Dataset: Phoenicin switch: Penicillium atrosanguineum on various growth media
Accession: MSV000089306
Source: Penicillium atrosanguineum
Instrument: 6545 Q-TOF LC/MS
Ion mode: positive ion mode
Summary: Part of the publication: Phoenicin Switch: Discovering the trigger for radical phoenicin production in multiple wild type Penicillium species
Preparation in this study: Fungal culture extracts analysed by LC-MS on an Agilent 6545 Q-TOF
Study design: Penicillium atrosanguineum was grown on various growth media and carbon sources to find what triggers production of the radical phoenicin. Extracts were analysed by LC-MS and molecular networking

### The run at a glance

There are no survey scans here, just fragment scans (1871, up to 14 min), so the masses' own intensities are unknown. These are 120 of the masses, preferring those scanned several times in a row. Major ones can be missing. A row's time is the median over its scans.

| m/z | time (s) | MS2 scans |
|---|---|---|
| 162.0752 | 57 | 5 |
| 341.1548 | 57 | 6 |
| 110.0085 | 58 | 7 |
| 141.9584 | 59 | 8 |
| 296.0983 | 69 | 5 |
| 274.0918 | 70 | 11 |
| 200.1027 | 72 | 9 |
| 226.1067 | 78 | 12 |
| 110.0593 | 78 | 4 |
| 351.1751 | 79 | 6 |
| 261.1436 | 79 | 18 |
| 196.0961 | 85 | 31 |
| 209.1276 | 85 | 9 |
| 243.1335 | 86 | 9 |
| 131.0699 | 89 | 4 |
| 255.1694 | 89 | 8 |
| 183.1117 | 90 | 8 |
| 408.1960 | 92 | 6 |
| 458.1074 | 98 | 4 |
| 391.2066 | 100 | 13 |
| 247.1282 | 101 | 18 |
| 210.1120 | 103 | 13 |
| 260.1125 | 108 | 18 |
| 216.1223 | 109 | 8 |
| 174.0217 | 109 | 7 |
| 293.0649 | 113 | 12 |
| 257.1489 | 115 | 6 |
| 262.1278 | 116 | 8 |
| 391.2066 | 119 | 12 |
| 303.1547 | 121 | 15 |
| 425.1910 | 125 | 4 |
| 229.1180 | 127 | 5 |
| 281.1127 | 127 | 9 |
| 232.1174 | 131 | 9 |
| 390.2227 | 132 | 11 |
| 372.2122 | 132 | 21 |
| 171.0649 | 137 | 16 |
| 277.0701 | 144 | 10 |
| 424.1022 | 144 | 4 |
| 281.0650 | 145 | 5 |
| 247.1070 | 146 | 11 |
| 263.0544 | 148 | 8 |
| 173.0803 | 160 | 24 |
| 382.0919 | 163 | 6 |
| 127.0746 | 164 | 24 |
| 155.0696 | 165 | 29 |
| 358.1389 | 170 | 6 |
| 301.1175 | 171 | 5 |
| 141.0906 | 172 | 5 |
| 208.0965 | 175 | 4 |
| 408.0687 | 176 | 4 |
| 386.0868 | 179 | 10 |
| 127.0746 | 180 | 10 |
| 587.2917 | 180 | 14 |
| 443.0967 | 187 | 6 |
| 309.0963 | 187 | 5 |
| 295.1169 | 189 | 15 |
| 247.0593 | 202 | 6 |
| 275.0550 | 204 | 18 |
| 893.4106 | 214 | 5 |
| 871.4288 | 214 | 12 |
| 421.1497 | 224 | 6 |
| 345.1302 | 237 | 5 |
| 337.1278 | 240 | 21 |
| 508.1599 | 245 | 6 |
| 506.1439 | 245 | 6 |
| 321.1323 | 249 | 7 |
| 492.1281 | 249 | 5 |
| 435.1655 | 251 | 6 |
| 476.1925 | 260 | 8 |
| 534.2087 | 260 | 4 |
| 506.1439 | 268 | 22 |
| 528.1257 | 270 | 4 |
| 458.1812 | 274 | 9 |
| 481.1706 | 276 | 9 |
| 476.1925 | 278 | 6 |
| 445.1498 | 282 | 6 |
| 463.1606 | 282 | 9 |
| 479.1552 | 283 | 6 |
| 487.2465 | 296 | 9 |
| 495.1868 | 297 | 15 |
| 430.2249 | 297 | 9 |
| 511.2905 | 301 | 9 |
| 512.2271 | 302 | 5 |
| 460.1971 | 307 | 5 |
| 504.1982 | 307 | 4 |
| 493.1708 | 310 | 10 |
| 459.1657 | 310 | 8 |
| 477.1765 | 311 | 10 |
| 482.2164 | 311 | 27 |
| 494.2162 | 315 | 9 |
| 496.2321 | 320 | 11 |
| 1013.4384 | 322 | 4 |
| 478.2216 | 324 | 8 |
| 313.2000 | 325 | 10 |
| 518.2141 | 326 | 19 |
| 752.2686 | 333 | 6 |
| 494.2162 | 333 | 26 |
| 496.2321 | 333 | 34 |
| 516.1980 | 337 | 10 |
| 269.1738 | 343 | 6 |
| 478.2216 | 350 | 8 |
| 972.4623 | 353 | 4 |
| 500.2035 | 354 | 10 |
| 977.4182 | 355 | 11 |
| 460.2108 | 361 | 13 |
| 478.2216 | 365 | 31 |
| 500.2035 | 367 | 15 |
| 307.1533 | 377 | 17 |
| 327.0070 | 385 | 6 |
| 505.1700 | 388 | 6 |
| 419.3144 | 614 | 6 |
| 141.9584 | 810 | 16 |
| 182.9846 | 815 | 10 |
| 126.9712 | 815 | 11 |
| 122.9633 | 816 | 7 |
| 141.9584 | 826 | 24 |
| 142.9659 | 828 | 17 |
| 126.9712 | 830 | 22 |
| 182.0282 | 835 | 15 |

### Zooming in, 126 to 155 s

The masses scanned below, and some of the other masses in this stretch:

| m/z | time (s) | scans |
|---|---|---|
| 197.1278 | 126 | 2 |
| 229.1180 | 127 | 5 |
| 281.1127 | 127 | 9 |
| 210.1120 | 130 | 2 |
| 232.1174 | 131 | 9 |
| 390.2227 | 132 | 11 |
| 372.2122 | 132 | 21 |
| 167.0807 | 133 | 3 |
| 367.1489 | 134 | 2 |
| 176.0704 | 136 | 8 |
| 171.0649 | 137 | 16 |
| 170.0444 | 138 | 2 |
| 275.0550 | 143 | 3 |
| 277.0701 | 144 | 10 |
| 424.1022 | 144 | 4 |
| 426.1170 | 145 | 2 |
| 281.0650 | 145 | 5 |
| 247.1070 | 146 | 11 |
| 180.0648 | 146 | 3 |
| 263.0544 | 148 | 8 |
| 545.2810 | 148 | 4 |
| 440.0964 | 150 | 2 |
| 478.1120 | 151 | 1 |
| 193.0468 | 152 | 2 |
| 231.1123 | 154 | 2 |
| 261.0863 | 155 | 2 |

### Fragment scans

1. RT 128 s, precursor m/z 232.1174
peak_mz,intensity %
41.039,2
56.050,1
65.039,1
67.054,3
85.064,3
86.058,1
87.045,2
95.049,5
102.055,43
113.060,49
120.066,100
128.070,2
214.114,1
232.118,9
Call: Likely formula C10H17NO5 ([M+H]+, ion C10H18NO5+). Estimated probability 0.94.
Assigned peaks: 232.118 C10H18NO5+ precursor | 120.066 C4H10NO3+ loss of C6H8O2 | 113.060 C6H9O2+ loss of C4H9NO3 | 102.055 C4H8NO2+ loss of C6H10O3 | 95.049 C6H7O+ loss of C4H11NO4
Structure candidates for C10H17NO5 [M+H]+, most likely first: CC(=CC(=O)N(O)CCCC(=O)O)CCO (in silico) 21% | none of these 79%

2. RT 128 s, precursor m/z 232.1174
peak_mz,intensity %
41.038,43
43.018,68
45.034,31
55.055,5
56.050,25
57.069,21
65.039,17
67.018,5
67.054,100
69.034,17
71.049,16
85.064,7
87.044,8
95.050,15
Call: Likely formula C10H17NO5 ([M+H]+, ion C10H18NO5+). Estimated probability 0.96.
Assigned peaks: 87.044 C4H7O2+ loss of C6H11NO3 | 85.064 C5H9O+ loss of C5H9NO4 | 71.049 C4H7O+ loss of C6H11NO4 | 69.034 C4H5O+ loss of C6H13NO4 | 67.054 C5H7+ loss of C5H11NO5 | 67.018 C4H3O+ loss of C6H15NO4 | 65.039 C5H5+ loss of C5H13NO5 | 57.069 C4H9+ loss of C6H9NO5 | 56.050 C3H6N+ loss of C7H12O5 | 55.055 C4H7+ loss of C6H11NO5 | 45.034 C2H5O+ loss of C8H13NO4 | 43.018 C2H3O+ loss of C8H15NO4 | 41.038 C3H5+ loss of C7H13NO5
Structure candidates for C10H17NO5 [M+H]+, most likely first: CC(=CC(=O)N(O)CCCC(=O)O)CCO (in silico) 15% | none of these 85%

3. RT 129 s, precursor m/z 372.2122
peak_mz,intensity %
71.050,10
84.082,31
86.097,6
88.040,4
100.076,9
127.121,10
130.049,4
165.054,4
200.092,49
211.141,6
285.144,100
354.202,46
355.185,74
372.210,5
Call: Composition C17H30N3O6+; not identified further. Estimated probability 0.98.
Assigned peaks: 372.210 C17H30N3O6+ precursor | 355.185 C17H27N2O6+ loss of NH3 | 354.202 C17H28N3O5+ loss of H2O | 285.144 C13H21N2O5+ loss of C4H9NO | 200.092 C9H14NO4+ loss of C8H16N2O2 | 100.076 C5H10NO+ | 86.097 C5H12N+ | 84.082 C5H10N+ | 71.050 C4H7O+

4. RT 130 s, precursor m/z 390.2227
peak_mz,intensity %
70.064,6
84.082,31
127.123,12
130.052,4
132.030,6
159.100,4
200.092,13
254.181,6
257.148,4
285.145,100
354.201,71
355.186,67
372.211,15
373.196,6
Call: Composition C17H32N3O7+; not identified further. Estimated probability 0.93.
Assigned peaks: 373.196 C17H29N2O7+ loss of NH3 | 372.211 C17H30N3O6+ loss of H2O | 355.186 C17H27N2O6+ loss of H2O + NH3 | 354.201 C17H28N3O5+ loss of 2 H2O | 285.145 C13H21N2O5+ loss of C4H11NO2 | 257.148 C12H21N2O4+ loss of C5H11NO3 | 200.092 C9H14NO4+ loss of C8H18N2O3 | 159.100 C8H15O3+ | 127.123 C7H15N2+ | 70.064 C4H8N+

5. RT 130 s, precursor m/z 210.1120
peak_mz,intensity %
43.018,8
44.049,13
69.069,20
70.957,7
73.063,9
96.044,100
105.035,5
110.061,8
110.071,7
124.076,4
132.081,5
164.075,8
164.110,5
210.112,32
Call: Tentative composition C11H16NO3+. Estimated probability 0.58.
Assigned peaks: 210.112 C11H16NO3+ precursor | 132.081 C9H10N+ loss of C2H6O3 | 124.076 C7H10NO+ loss of C4H6O2 | 110.061 C6H8NO+ loss of C5H8O2 | 96.044 C5H6NO+ loss of C6H10O2 | 69.069 C5H9+ loss of C6H7NO3 | 44.049 C2H6N+ loss of C9H10O3 | 43.018 C2H3O+ loss of C9H13NO2
Structure candidates for C11H15NO3 [M+H]+, most likely first: 6-(4-oxo-1-pyridinyl)hexanoic acid, O=C(O)CCCCCn1ccc(=O)cc1 11% | 6-pyridin-3-yloxyhexanoic acid, O=C(O)CCCCCOc1cccnc1 5% | none of these 84%

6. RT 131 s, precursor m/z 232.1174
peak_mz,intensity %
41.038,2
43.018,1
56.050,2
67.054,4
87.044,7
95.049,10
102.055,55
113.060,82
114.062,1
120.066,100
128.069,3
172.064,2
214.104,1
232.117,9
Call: Likely formula C10H17NO5 ([M+H]+, ion C10H18NO5+). Estimated probability 0.94.
Assigned peaks: 232.117 C10H18NO5+ precursor | 120.066 C4H10NO3+ loss of C6H8O2 | 113.060 C6H9O2+ loss of C4H9NO3 | 102.055 C4H8NO2+ loss of C6H10O3 | 95.049 C6H7O+ loss of C4H11NO4 | 87.044 C4H7O2+ loss of C6H11NO3
Structure candidates for C10H17NO5 [M+H]+, most likely first: CC(=CC(=O)N(O)CCCC(=O)O)CCO (in silico) 21% | none of these 79%

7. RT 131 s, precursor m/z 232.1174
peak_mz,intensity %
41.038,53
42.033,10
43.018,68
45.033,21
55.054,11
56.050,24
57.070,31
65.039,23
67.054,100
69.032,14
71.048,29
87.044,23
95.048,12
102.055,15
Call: Likely formula C10H17NO5 ([M+H]+, ion C10H18NO5+). Estimated probability 0.96.
Assigned peaks: 102.055 C4H8NO2+ loss of C6H10O3 | 95.048 C6H7O+ loss of C4H11NO4 | 87.044 C4H7O2+ loss of C6H11NO3 | 71.048 C4H7O+ loss of C6H11NO4 | 67.054 C5H7+ loss of C5H11NO5 | 65.039 C5H5+ loss of C5H13NO5 | 57.070 C4H9+ loss of C6H9NO5 | 56.050 C3H6N+ loss of C7H12O5 | 55.054 C4H7+ loss of C6H11NO5 | 45.033 C2H5O+ loss of C8H13NO4 | 43.018 C2H3O+ loss of C8H15NO4 | 42.033 C2H4N+ loss of C8H14O5 | 41.038 C3H5+ loss of C7H13NO5
Structure candidates for C10H17NO5 [M+H]+, most likely first: CC(=CC(=O)N(O)CCCC(=O)O)CCO (in silico) 15% | none of these 85%

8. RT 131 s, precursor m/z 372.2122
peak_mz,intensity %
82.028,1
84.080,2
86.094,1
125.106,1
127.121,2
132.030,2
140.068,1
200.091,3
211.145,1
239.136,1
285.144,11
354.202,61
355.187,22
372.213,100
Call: Tentative composition C17H30N3O6+. Estimated probability 0.50.
Assigned peaks: 372.213 C17H30N3O6+ precursor | 355.187 C17H27N2O6+ loss of NH3 | 354.202 C17H28N3O5+ loss of H2O | 285.144 C13H21N2O5+ loss of C4H9NO | 200.091 C9H14NO4+ loss of C8H16N2O2

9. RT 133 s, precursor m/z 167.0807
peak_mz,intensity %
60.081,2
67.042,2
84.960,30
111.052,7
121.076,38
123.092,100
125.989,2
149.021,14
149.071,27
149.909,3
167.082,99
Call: Likely formula C8H10N2O2 ([M+H]+, ion C8H11N2O2+). Estimated probability 0.94.
Assigned peaks: 167.082 C8H11N2O2+ precursor | 149.071 C8H9N2O+ loss of H2O | 123.092 C7H11N2+ loss of CO2 | 121.076 C7H9N2+ loss of CH2O2

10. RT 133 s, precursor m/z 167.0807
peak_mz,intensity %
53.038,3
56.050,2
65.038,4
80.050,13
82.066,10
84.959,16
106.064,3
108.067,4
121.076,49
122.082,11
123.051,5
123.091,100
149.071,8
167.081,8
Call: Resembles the [M+H]+ spectrum of Trigonelline (C[n+]1cccc(C(=O)[O-])c1, m/z 138.0550); the precursor differs by +CH3N. Ion C8H11N2O2+, neutral C8H10N2O2. The scaffold is a hypothesis.
Assigned peaks: 167.081 C8H11N2O2+ precursor | 149.071 C8H9N2O+ loss of H2O | 123.091 C7H11N2+ loss of CO2 | 122.082 C7H10N2+• | 121.076 C7H9N2+ loss of CH2O2 | 106.064 C7H8N+ loss of CH3NO2 | 82.066 C5H8N+ loss of C3H3NO2 | 80.050 C5H6N+ loss of C3H5NO2 | 65.038 C5H5+ loss of C3H6N2O2 | 53.038 C4H5+ loss of C4H6N2O2

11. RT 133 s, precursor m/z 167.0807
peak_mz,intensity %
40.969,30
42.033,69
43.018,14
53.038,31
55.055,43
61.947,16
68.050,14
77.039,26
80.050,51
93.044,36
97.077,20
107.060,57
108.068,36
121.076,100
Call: Likely formula C8H10N2O2 ([M+H]+, ion C8H11N2O2+). Estimated probability 0.91.
Assigned peaks: 121.076 C7H9N2+ loss of CH2O2 | 108.068 C6H8N2+• | 107.060 C6H7N2+ loss of C2H4O2 | 97.077 C5H9N2+ loss of C3H2O2 | 93.044 C5H5N2+ loss of C3H6O2 | 80.050 C5H6N+ loss of C3H5NO2 | 77.039 C6H5+ loss of C2H6N2O2 | 68.050 C4H6N+ loss of C4H5NO2 | 55.055 C4H7+ loss of C4H4N2O2 | 53.038 C4H5+ loss of C4H6N2O2 | 43.018 C2H3O+ loss of C6H8N2O | 42.033 C2H4N+ loss of C6H7NO2

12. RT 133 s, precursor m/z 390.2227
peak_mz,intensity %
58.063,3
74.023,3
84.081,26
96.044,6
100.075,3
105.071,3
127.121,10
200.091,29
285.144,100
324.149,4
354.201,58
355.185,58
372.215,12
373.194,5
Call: Likely formula C17H31N3O7 ([M+H]+, ion C17H32N3O7+). Estimated probability 0.70.
Assigned peaks: 373.194 C17H29N2O7+ loss of NH3 | 355.185 C17H27N2O6+ loss of H2O + NH3 | 354.201 C17H28N3O5+ loss of 2 H2O | 285.144 C13H21N2O5+ loss of C4H11NO2 | 200.091 C9H14NO4+ loss of C8H18N2O3 | 96.044 C5H6NO+ | 84.081 C5H10N+

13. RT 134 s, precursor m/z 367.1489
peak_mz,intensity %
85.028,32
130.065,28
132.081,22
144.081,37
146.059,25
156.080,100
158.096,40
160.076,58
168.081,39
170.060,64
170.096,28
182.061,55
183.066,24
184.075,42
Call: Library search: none. Ranked ion formulas (unconfirmed): C17H23N2O7+, score 0.35. Low-mass fragments fit 170.096 C12H12N+, 158.096 C11H12N+, 156.080 C11H10N+, 144.081 C10H10N+, 132.081 C9H10N+, 130.065 C9H8N+, 85.028 C4H5O2+.

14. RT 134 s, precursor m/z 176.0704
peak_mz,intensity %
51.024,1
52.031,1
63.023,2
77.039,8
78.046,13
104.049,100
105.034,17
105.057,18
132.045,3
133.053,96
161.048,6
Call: Likely formula C10H9NO2 ([M+H]+, ion C10H10NO2+). Estimated probability 0.99.
Assigned peaks: 133.053 C8H7NO+• | 105.057 C7H7N+• | 105.034 C7H5O+ loss of C3H5NO | 104.049 C7H6N+ loss of C3H4O2 | 78.046 C6H6+• | 77.039 C6H5+ loss of C4H5NO2

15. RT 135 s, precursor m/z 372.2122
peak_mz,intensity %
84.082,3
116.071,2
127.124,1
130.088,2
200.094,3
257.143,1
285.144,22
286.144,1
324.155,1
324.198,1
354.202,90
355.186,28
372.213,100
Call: Comes out with scan 12, and the two masses fit one molecule, C17H31N3O7, as [M+H]+ there and [M+H-H2O]+ here. So this ion is probably C17H30N3O6+.
Assigned peaks: 372.213 C17H30N3O6+ precursor | 355.186 C17H27N2O6+ loss of NH3 | 354.202 C17H28N3O5+ loss of H2O | 285.144 C13H21N2O5+ loss of C4H9NO

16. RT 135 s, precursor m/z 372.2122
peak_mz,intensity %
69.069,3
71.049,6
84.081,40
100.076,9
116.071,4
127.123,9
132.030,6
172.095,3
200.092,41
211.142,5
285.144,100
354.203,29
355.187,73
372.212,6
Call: Elutes with scan 12, and the two masses fit one molecule, C17H31N3O7, as [M+H]+ there and [M+H-H2O]+ here. The ion is then C17H30N3O6+.
Assigned peaks: 372.212 C17H30N3O6+ precursor | 355.187 C17H27N2O6+ loss of NH3 | 354.203 C17H28N3O5+ loss of H2O | 285.144 C13H21N2O5+ loss of C4H9NO | 211.142 C11H19N2O2+ loss of C6H11NO4 | 200.092 C9H14NO4+ loss of C8H16N2O2 | 127.123 C7H15N2+ | 100.076 C5H10NO+ | 84.081 C5H10N+ | 71.049 C4H7O+

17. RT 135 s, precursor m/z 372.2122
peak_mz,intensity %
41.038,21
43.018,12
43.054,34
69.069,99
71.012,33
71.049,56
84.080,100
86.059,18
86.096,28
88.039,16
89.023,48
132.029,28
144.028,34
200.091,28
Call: Comes out with scan 12, and together they fit one molecule, C17H31N3O7, as [M+H]+ there and [M+H-H2O]+ here. From this scan alone: Tentatively CNC(=O)C(CC(C)C)NC(=O)C(CC(C)C)NC(=O)C1OC1C(=O)O or a related isomer (C17H29N3O6, [M+H]+). Estimated probability 0.51.
Assigned peaks: 200.091 C9H14NO4+ loss of C8H16N2O2 | 144.028 C5H6NO4+ | 132.029 C4H6NO4+ | 89.023 C3H5O3+ | 88.039 C3H6NO2+ | 86.096 C5H12N+ | 86.059 C4H8NO+ | 84.080 C5H10N+ | 71.049 C4H7O+ | 71.012 C3H3O2+ | 69.069 C5H9+ | 43.054 C3H7+ | 43.018 C2H3O+ | 41.038 C3H5+
Structure candidates for C17H29N3O6 [M+H]+, most likely first: CNC(=O)C(CC(C)C)NC(=O)C(CC(C)C)NC(=O)C1OC1C(=O)O 18% | CC(C)CC(NC(=O)C1OC1C(=O)O)C(=O)NCCCN1CCOCC1 (in silico) 6% | none of these 76%

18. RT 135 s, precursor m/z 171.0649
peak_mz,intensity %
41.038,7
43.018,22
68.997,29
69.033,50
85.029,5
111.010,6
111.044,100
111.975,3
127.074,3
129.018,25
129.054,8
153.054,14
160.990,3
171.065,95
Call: Likely formula C8H10O4 ([M+H]+, ion C8H11O4+). Estimated probability 0.89.
Assigned peaks: 171.065 C8H11O4+ precursor | 153.054 C8H9O3+ loss of H2O | 129.054 C6H9O3+ loss of C2H2O | 129.018 C5H5O4+ loss of C3H6 | 111.044 C6H7O2+ loss of C2H4O2 | 85.029 C4H5O2+ loss of C4H6O2 | 69.033 C4H5O+ loss of C4H6O3 | 68.997 C3HO2+ loss of C5H10O2 | 43.018 C2H3O+ loss of C6H8O3 | 41.038 C3H5+ loss of C5H6O4
Structure candidates for C8H10O4 [M+H]+, most likely first: [(1E,3E)-4-acetyloxybuta-1,3-dienyl] acetate, CC(=O)OC=CC=COC(C)=O 6% | 4-acetyloxybut-2-ynyl acetate, CC(=O)OCC#CCOC(C)=O 5% | (5-methyl-2-methylidene-1,3-dioxol-4-yl)methyl acetate, C=C1OC(C)=C(COC(C)=O)O1 4% | (5-methylidene-2-oxooxan-4-yl) acetate, C=C1COC(=O)CC1OC(C)=O 4% | none of these 81%

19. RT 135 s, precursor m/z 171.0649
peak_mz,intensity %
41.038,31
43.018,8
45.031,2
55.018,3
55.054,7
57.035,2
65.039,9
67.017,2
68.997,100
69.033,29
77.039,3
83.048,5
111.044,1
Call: Likely formula C8H10O4 ([M+H]+, ion C8H11O4+). Estimated probability 0.93.
Assigned peaks: 83.048 C5H7O+ loss of C3H4O3 | 69.033 C4H5O+ loss of C4H6O3 | 68.997 C3HO2+ loss of C5H10O2 | 65.039 C5H5+ loss of C3H6O4 | 55.054 C4H7+ loss of C4H4O4 | 43.018 C2H3O+ loss of C6H8O3 | 41.038 C3H5+ loss of C5H6O4
Structure candidates for C8H10O4 [M+H]+, most likely first: methyl 4-cyclopropyl-2,4-dioxobutanoate, COC(=O)C(=O)CC(=O)C1CC1 7% | methyl 2-hydroxy-4-oxocyclohex-2-ene-1-carboxylate, COC(=O)C1CCC(=O)C=C1O 5% | methyl 2,6-dioxocyclohexane-1-carboxylate, COC(=O)C1C(=O)CCCC1=O 3% | none of these 85%

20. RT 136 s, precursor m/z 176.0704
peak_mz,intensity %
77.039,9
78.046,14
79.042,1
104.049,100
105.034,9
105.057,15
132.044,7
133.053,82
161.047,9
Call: Likely formula C10H9NO2 ([M+H]+, ion C10H10NO2+). Estimated probability 0.99.
Assigned peaks: 133.053 C8H7NO+• | 132.044 C8H6NO+ loss of C2H4O | 105.057 C7H7N+• | 105.034 C7H5O+ loss of C3H5NO | 104.049 C7H6N+ loss of C3H4O2 | 78.046 C6H6+• | 77.039 C6H5+ loss of C4H5NO2

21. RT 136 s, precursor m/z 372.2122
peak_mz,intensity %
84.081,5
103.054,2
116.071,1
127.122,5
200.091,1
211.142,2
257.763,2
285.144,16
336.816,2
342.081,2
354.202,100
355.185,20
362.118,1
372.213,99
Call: Comes out with scan 12, and the two masses fit one molecule, C17H31N3O7, as [M+H]+ there and [M+H-H2O]+ here. That would make the ion C17H30N3O6+.
Assigned peaks: 372.213 C17H30N3O6+ precursor | 355.185 C17H27N2O6+ loss of NH3 | 354.202 C17H28N3O5+ loss of H2O | 285.144 C13H21N2O5+ loss of C4H9NO | 127.122 C7H15N2+ | 84.081 C5H10N+

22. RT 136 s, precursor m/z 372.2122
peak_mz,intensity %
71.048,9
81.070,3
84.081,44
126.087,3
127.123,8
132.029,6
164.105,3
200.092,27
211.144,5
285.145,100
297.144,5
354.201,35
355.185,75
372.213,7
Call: Elutes with scan 12, and the two masses fit one molecule, C17H31N3O7, as [M+H]+ there and [M+H-H2O]+ here. The ion is then C17H30N3O6+.
Assigned peaks: 372.213 C17H30N3O6+ precursor | 355.185 C17H27N2O6+ loss of NH3 | 354.201 C17H28N3O5+ loss of H2O | 297.144 C14H21N2O5+ loss of C3H9NO | 285.145 C13H21N2O5+ loss of C4H9NO | 211.144 C11H19N2O2+ loss of C6H11NO4 | 200.092 C9H14NO4+ loss of C8H16N2O2 | 132.029 C4H6NO4+ | 127.123 C7H15N2+ | 84.081 C5H10N+ | 71.048 C4H7O+

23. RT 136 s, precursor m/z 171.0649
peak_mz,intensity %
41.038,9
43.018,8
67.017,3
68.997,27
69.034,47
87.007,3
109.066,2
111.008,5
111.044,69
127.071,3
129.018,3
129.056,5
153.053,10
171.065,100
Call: Likely formula C8H10O4 ([M+H]+, ion C8H11O4+). Estimated probability 0.89.
Assigned peaks: 171.065 C8H11O4+ precursor | 129.018 C5H5O4+ loss of C3H6 | 111.044 C6H7O2+ loss of C2H4O2 | 111.008 C5H3O3+ loss of C3H8O | 87.007 C3H3O3+ loss of C5H8O | 69.034 C4H5O+ loss of C4H6O3 | 68.997 C3HO2+ loss of C5H10O2 | 67.017 C4H3O+ loss of C4H8O3 | 43.018 C2H3O+ loss of C6H8O3 | 41.038 C3H5+ loss of C5H6O4
Structure candidates for C8H10O4 [M+H]+, most likely first: [(1E,3E)-4-acetyloxybuta-1,3-dienyl] acetate, CC(=O)OC=CC=COC(C)=O 6% | 4-acetyloxybut-2-ynyl acetate, CC(=O)OCC#CCOC(C)=O 5% | (5-methyl-2-methylidene-1,3-dioxol-4-yl)methyl acetate, C=C1OC(C)=C(COC(C)=O)O1 4% | (5-methylidene-2-oxooxan-4-yl) acetate, C=C1COC(=O)CC1OC(C)=O 4% | none of these 81%

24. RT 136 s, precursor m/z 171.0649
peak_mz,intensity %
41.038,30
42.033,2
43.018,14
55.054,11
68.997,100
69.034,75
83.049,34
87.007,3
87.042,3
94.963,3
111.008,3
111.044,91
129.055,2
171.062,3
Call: Likely formula C8H10O4 ([M+H]+, ion C8H11O4+). Estimated probability 0.90.
Assigned peaks: 111.044 C6H7O2+ loss of C2H4O2 | 83.049 C5H7O+ loss of C3H4O3 | 69.034 C4H5O+ loss of C4H6O3 | 68.997 C3HO2+ loss of C5H10O2 | 55.054 C4H7+ loss of C4H4O4 | 43.018 C2H3O+ loss of C6H8O3 | 41.038 C3H5+ loss of C5H6O4
Structure candidates for C8H10O4 [M+H]+, most likely first: [(1E,3E)-4-acetyloxybuta-1,3-dienyl] acetate, CC(=O)OC=CC=COC(C)=O 6% | 4-acetyloxybut-2-ynyl acetate, CC(=O)OCC#CCOC(C)=O 5% | (5-methyl-2-methylidene-1,3-dioxol-4-yl)methyl acetate, C=C1OC(C)=C(COC(C)=O)O1 4% | (5-methylidene-2-oxooxan-4-yl) acetate, C=C1COC(=O)CC1OC(C)=O 4% | none of these 81%

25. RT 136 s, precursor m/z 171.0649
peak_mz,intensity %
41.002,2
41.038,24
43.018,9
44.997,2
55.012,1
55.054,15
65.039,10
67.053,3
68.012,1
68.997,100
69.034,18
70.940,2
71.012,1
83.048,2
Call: Likely formula C8H10O4 ([M+H]+, ion C8H11O4+). Estimated probability 0.93.
Assigned peaks: 69.034 C4H5O+ loss of C4H6O3 | 68.997 C3HO2+ loss of C5H10O2 | 65.039 C5H5+ loss of C3H6O4 | 55.054 C4H7+ loss of C4H4O4 | 43.018 C2H3O+ loss of C6H8O3 | 41.038 C3H5+ loss of C5H6O4
Structure candidates for C8H10O4 [M+H]+, most likely first: methyl 4-cyclopropyl-2,4-dioxobutanoate, COC(=O)C(=O)CC(=O)C1CC1 7% | methyl 2-hydroxy-4-oxocyclohex-2-ene-1-carboxylate, COC(=O)C1CCC(=O)C=C1O 5% | methyl 2,6-dioxocyclohexane-1-carboxylate, COC(=O)C1C(=O)CCCC1=O 3% | none of these 85%

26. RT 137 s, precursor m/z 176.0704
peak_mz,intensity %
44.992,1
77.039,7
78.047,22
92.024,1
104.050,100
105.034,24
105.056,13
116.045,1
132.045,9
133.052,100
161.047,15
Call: Likely formula C10H9NO2 ([M+H]+, ion C10H10NO2+). Estimated probability 0.99.
Assigned peaks: 161.047 C9H7NO2+• | 133.052 C8H7NO+• | 105.056 C7H7N+• | 105.034 C7H5O+ loss of C3H5NO | 104.050 C7H6N+ loss of C3H4O2 | 78.047 C6H6+• | 77.039 C6H5+ loss of C4H5NO2

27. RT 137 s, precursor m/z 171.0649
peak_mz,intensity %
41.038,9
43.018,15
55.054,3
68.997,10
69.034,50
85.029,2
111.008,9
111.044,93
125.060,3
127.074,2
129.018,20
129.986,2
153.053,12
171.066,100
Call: Likely formula C8H10O4 ([M+H]+, ion C8H11O4+). Estimated probability 0.88.
Assigned peaks: 171.066 C8H11O4+ precursor | 129.018 C5H5O4+ loss of C3H6 | 111.044 C6H7O2+ loss of C2H4O2 | 111.008 C5H3O3+ loss of C3H8O | 69.034 C4H5O+ loss of C4H6O3 | 68.997 C3HO2+ loss of C5H10O2 | 43.018 C2H3O+ loss of C6H8O3 | 41.038 C3H5+ loss of C5H6O4
Structure candidates for C8H10O4 [M+H]+, most likely first: [(1E,3E)-4-acetyloxybuta-1,3-dienyl] acetate, CC(=O)OC=CC=COC(C)=O 6% | 4-acetyloxybut-2-ynyl acetate, CC(=O)OCC#CCOC(C)=O 5% | (5-methyl-2-methylidene-1,3-dioxol-4-yl)methyl acetate, C=C1OC(C)=C(COC(C)=O)O1 4% | (5-methylidene-2-oxooxan-4-yl) acetate, C=C1COC(=O)CC1OC(C)=O 4% | none of these 81%

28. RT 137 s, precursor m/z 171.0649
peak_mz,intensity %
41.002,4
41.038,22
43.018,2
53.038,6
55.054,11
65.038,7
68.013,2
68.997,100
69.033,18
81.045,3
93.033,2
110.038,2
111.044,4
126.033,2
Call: Likely formula C8H10O4 ([M+H]+, ion C8H11O4+). Estimated probability 0.93.
Assigned peaks: 111.044 C6H7O2+ loss of C2H4O2 | 69.033 C4H5O+ loss of C4H6O3 | 68.997 C3HO2+ loss of C5H10O2 | 65.038 C5H5+ loss of C3H6O4 | 55.054 C4H7+ loss of C4H4O4 | 53.038 C4H5+ loss of C4H6O4 | 41.038 C3H5+ loss of C5H6O4
Structure candidates for C8H10O4 [M+H]+, most likely first: methyl 4-cyclopropyl-2,4-dioxobutanoate, COC(=O)C(=O)CC(=O)C1CC1 7% | methyl 2-hydroxy-4-oxocyclohex-2-ene-1-carboxylate, COC(=O)C1CCC(=O)C=C1O 5% | methyl 2,6-dioxocyclohexane-1-carboxylate, COC(=O)C1C(=O)CCCC1=O 3% | none of these 85%

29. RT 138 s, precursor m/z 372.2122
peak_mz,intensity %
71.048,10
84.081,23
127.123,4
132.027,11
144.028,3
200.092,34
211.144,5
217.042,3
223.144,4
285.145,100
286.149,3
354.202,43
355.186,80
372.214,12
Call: Appears at about the same time as scan 12, and the two masses fit one molecule, C17H31N3O7, as [M+H]+ there and [M+H-H2O]+ here. That would make the ion C17H30N3O6+.
Assigned peaks: 372.214 C17H30N3O6+ precursor | 355.186 C17H27N2O6+ loss of NH3 | 354.202 C17H28N3O5+ loss of H2O | 285.145 C13H21N2O5+ loss of C4H9NO | 211.144 C11H19N2O2+ loss of C6H11NO4 | 200.092 C9H14NO4+ loss of C8H16N2O2 | 127.123 C7H15N2+ | 84.081 C5H10N+

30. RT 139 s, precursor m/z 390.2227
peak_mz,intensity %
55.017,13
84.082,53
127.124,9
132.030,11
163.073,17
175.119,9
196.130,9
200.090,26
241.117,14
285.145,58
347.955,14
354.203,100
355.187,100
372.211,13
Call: Composition C17H32N3O7+; not identified further. Estimated probability 0.93.
Assigned peaks: 372.211 C17H30N3O6+ loss of H2O | 355.187 C17H27N2O6+ loss of H2O + NH3 | 354.203 C17H28N3O5+ loss of 2 H2O | 285.145 C13H21N2O5+ loss of C4H11NO2 | 241.117 C11H17N2O4+ loss of C6H15NO3 | 200.090 C9H14NO4+ loss of C8H18N2O3 | 196.130 C6H18N3O4+ loss of C11H14O3 | 163.073 C8H9N3O+• | 127.124 C7H15N2+ | 84.082 C5H10N+ | 55.017 C3H3O+

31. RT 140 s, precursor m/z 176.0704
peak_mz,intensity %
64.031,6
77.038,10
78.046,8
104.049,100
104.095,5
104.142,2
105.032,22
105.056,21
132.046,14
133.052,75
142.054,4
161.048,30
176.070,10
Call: Likely formula C10H9NO2 ([M+H]+, ion C10H10NO2+). Estimated probability 0.99.
Assigned peaks: 176.070 C10H10NO2+ precursor | 133.052 C8H7NO+• | 105.032 C7H5O+ loss of C3H5NO | 104.049 C7H6N+ loss of C3H4O2 | 77.038 C6H5+ loss of C4H5NO2

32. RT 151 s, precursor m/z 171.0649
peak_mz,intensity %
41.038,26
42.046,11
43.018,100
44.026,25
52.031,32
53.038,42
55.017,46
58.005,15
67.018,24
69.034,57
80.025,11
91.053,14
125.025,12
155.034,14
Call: Likely formula C8H10O4 ([M+H]+, ion C8H11O4+). Estimated probability 0.97.
Assigned peaks: 155.034 C7H7O4+ loss of CH4 | 91.053 C7H7+ loss of CH4O4 | 80.025 C5H4O+• | 69.034 C4H5O+ loss of C4H6O3 | 67.018 C4H3O+ loss of C4H8O3 | 55.017 C3H3O+ loss of C5H8O3 | 53.038 C4H5+ loss of C4H6O4 | 43.018 C2H3O+ loss of C6H8O3 | 41.038 C3H5+ loss of C5H6O4
Structure candidates for C8H10O4 [M+H]+, most likely first: 2,3-dimethoxy-6-methylpyran-4-one, COc1oc(C)cc(=O)c1OC 23% | COc1c(CO)oc(C)cc1=O (in silico) 4% | none of these 73%

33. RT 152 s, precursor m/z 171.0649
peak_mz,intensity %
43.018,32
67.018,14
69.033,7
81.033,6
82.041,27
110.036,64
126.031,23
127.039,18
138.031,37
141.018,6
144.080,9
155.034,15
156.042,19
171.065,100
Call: Likely formula C8H10O4 ([M+H]+, ion C8H11O4+). Estimated probability 0.99.
Assigned peaks: 171.065 C8H11O4+ precursor | 156.042 C7H8O4+• | 155.034 C7H7O4+ loss of CH4 | 141.018 C6H5O4+ loss of C2H6 | 138.031 C7H6O3+• | 127.039 C6H7O3+ loss of C2H4O | 126.031 C6H6O3+• | 110.036 C6H6O2+• | 81.033 C5H5O+ loss of C3H6O3 | 69.033 C4H5O+ loss of C4H6O3 | 67.018 C4H3O+ loss of C4H8O3 | 43.018 C2H3O+ loss of C6H8O3
Structure candidates for C8H10O4 [M+H]+, most likely first: 2,3-dimethoxy-6-methylpyran-4-one, COc1oc(C)cc(=O)c1OC 23% | 3,5-dimethoxy-2-methylpyran-4-one, COc1coc(C)c(OC)c1=O 12% | COc1c(C)oc(C)c(O)c1=O (in silico) 3% | none of these 62%

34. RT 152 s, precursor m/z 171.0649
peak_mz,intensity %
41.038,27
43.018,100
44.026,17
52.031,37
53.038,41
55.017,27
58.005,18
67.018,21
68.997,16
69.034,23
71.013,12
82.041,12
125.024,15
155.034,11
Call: Likely formula C8H10O4 ([M+H]+, ion C8H11O4+). Estimated probability 0.98.
Assigned peaks: 155.034 C7H7O4+ loss of CH4 | 71.013 C3H3O2+ loss of C5H8O2 | 69.034 C4H5O+ loss of C4H6O3 | 68.997 C3HO2+ loss of C5H10O2 | 67.018 C4H3O+ loss of C4H8O3 | 55.017 C3H3O+ loss of C5H8O3 | 53.038 C4H5+ loss of C4H6O4 | 43.018 C2H3O+ loss of C6H8O3 | 41.038 C3H5+ loss of C5H6O4
Structure candidates for C8H10O4 [M+H]+, most likely first: 2,3-dimethoxy-6-methylpyran-4-one, COc1oc(C)cc(=O)c1OC 23% | COc1c(CO)oc(C)cc1=O (in silico) 4% | none of these 73%

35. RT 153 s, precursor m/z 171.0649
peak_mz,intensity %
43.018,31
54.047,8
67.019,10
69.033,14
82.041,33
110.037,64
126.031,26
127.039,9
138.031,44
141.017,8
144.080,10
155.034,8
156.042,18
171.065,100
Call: Likely formula C8H10O4 ([M+H]+, ion C8H11O4+). Estimated probability 0.98.
Assigned peaks: 171.065 C8H11O4+ precursor | 156.042 C7H8O4+• | 155.034 C7H7O4+ loss of CH4 | 141.017 C6H5O4+ loss of C2H6 | 138.031 C7H6O3+• | 127.039 C6H7O3+ loss of C2H4O | 126.031 C6H6O3+• | 110.037 C6H6O2+• | 69.033 C4H5O+ loss of C4H6O3 | 67.019 C4H3O+ loss of C4H8O3 | 43.018 C2H3O+ loss of C6H8O3
Structure candidates for C8H10O4 [M+H]+, most likely first: 2,3-dimethoxy-6-methylpyran-4-one, COc1oc(C)cc(=O)c1OC 23% | 3,5-dimethoxy-2-methylpyran-4-one, COc1coc(C)c(OC)c1=O 12% | COc1c(C)oc(C)c(O)c1=O (in silico) 3% | none of these 62%

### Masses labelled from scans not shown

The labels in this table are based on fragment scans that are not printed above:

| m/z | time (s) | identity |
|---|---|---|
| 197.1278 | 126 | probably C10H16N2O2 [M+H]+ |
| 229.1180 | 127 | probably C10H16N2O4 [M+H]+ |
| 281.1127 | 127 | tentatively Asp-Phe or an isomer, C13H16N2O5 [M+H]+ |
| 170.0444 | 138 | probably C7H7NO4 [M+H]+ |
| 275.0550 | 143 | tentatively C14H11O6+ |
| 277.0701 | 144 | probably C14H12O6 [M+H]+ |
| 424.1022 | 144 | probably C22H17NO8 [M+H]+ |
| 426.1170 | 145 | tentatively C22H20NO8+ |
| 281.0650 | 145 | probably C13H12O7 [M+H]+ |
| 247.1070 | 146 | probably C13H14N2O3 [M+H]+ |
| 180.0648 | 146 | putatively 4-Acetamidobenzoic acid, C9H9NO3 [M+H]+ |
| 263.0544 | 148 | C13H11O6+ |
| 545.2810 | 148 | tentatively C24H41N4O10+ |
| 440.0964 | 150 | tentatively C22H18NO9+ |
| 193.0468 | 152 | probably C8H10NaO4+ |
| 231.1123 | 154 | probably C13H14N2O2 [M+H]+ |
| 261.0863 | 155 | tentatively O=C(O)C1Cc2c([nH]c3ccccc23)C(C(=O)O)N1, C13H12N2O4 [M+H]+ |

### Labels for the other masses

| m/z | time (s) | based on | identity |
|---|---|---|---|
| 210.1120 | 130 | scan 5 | tentatively C11H16NO3+ |
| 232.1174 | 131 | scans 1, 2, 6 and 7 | probably C10H17NO5 [M+H]+ |
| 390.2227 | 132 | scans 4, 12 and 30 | probably C17H31N3O7 [M+H]+ |
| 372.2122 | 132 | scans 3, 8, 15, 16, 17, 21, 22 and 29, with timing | tentatively CNC(=O)C(CC(C)C)NC(=O)C(CC(C)C)NC(=O)C1OC1C(=O)O or an isomer, C17H29N3O6 [M+H]+, though it may just be [M+H-H2O]+ of the molecule that gives 390.2227 (C17H31N3O7) |
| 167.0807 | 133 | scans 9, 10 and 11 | probably C8H10N2O2 [M+H]+ |
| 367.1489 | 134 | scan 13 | not assigned |
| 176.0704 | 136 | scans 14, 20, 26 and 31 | probably C10H9NO2 [M+H]+ |
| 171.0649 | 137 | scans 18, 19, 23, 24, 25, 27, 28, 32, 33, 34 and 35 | probably C8H10O4 [M+H]+ |
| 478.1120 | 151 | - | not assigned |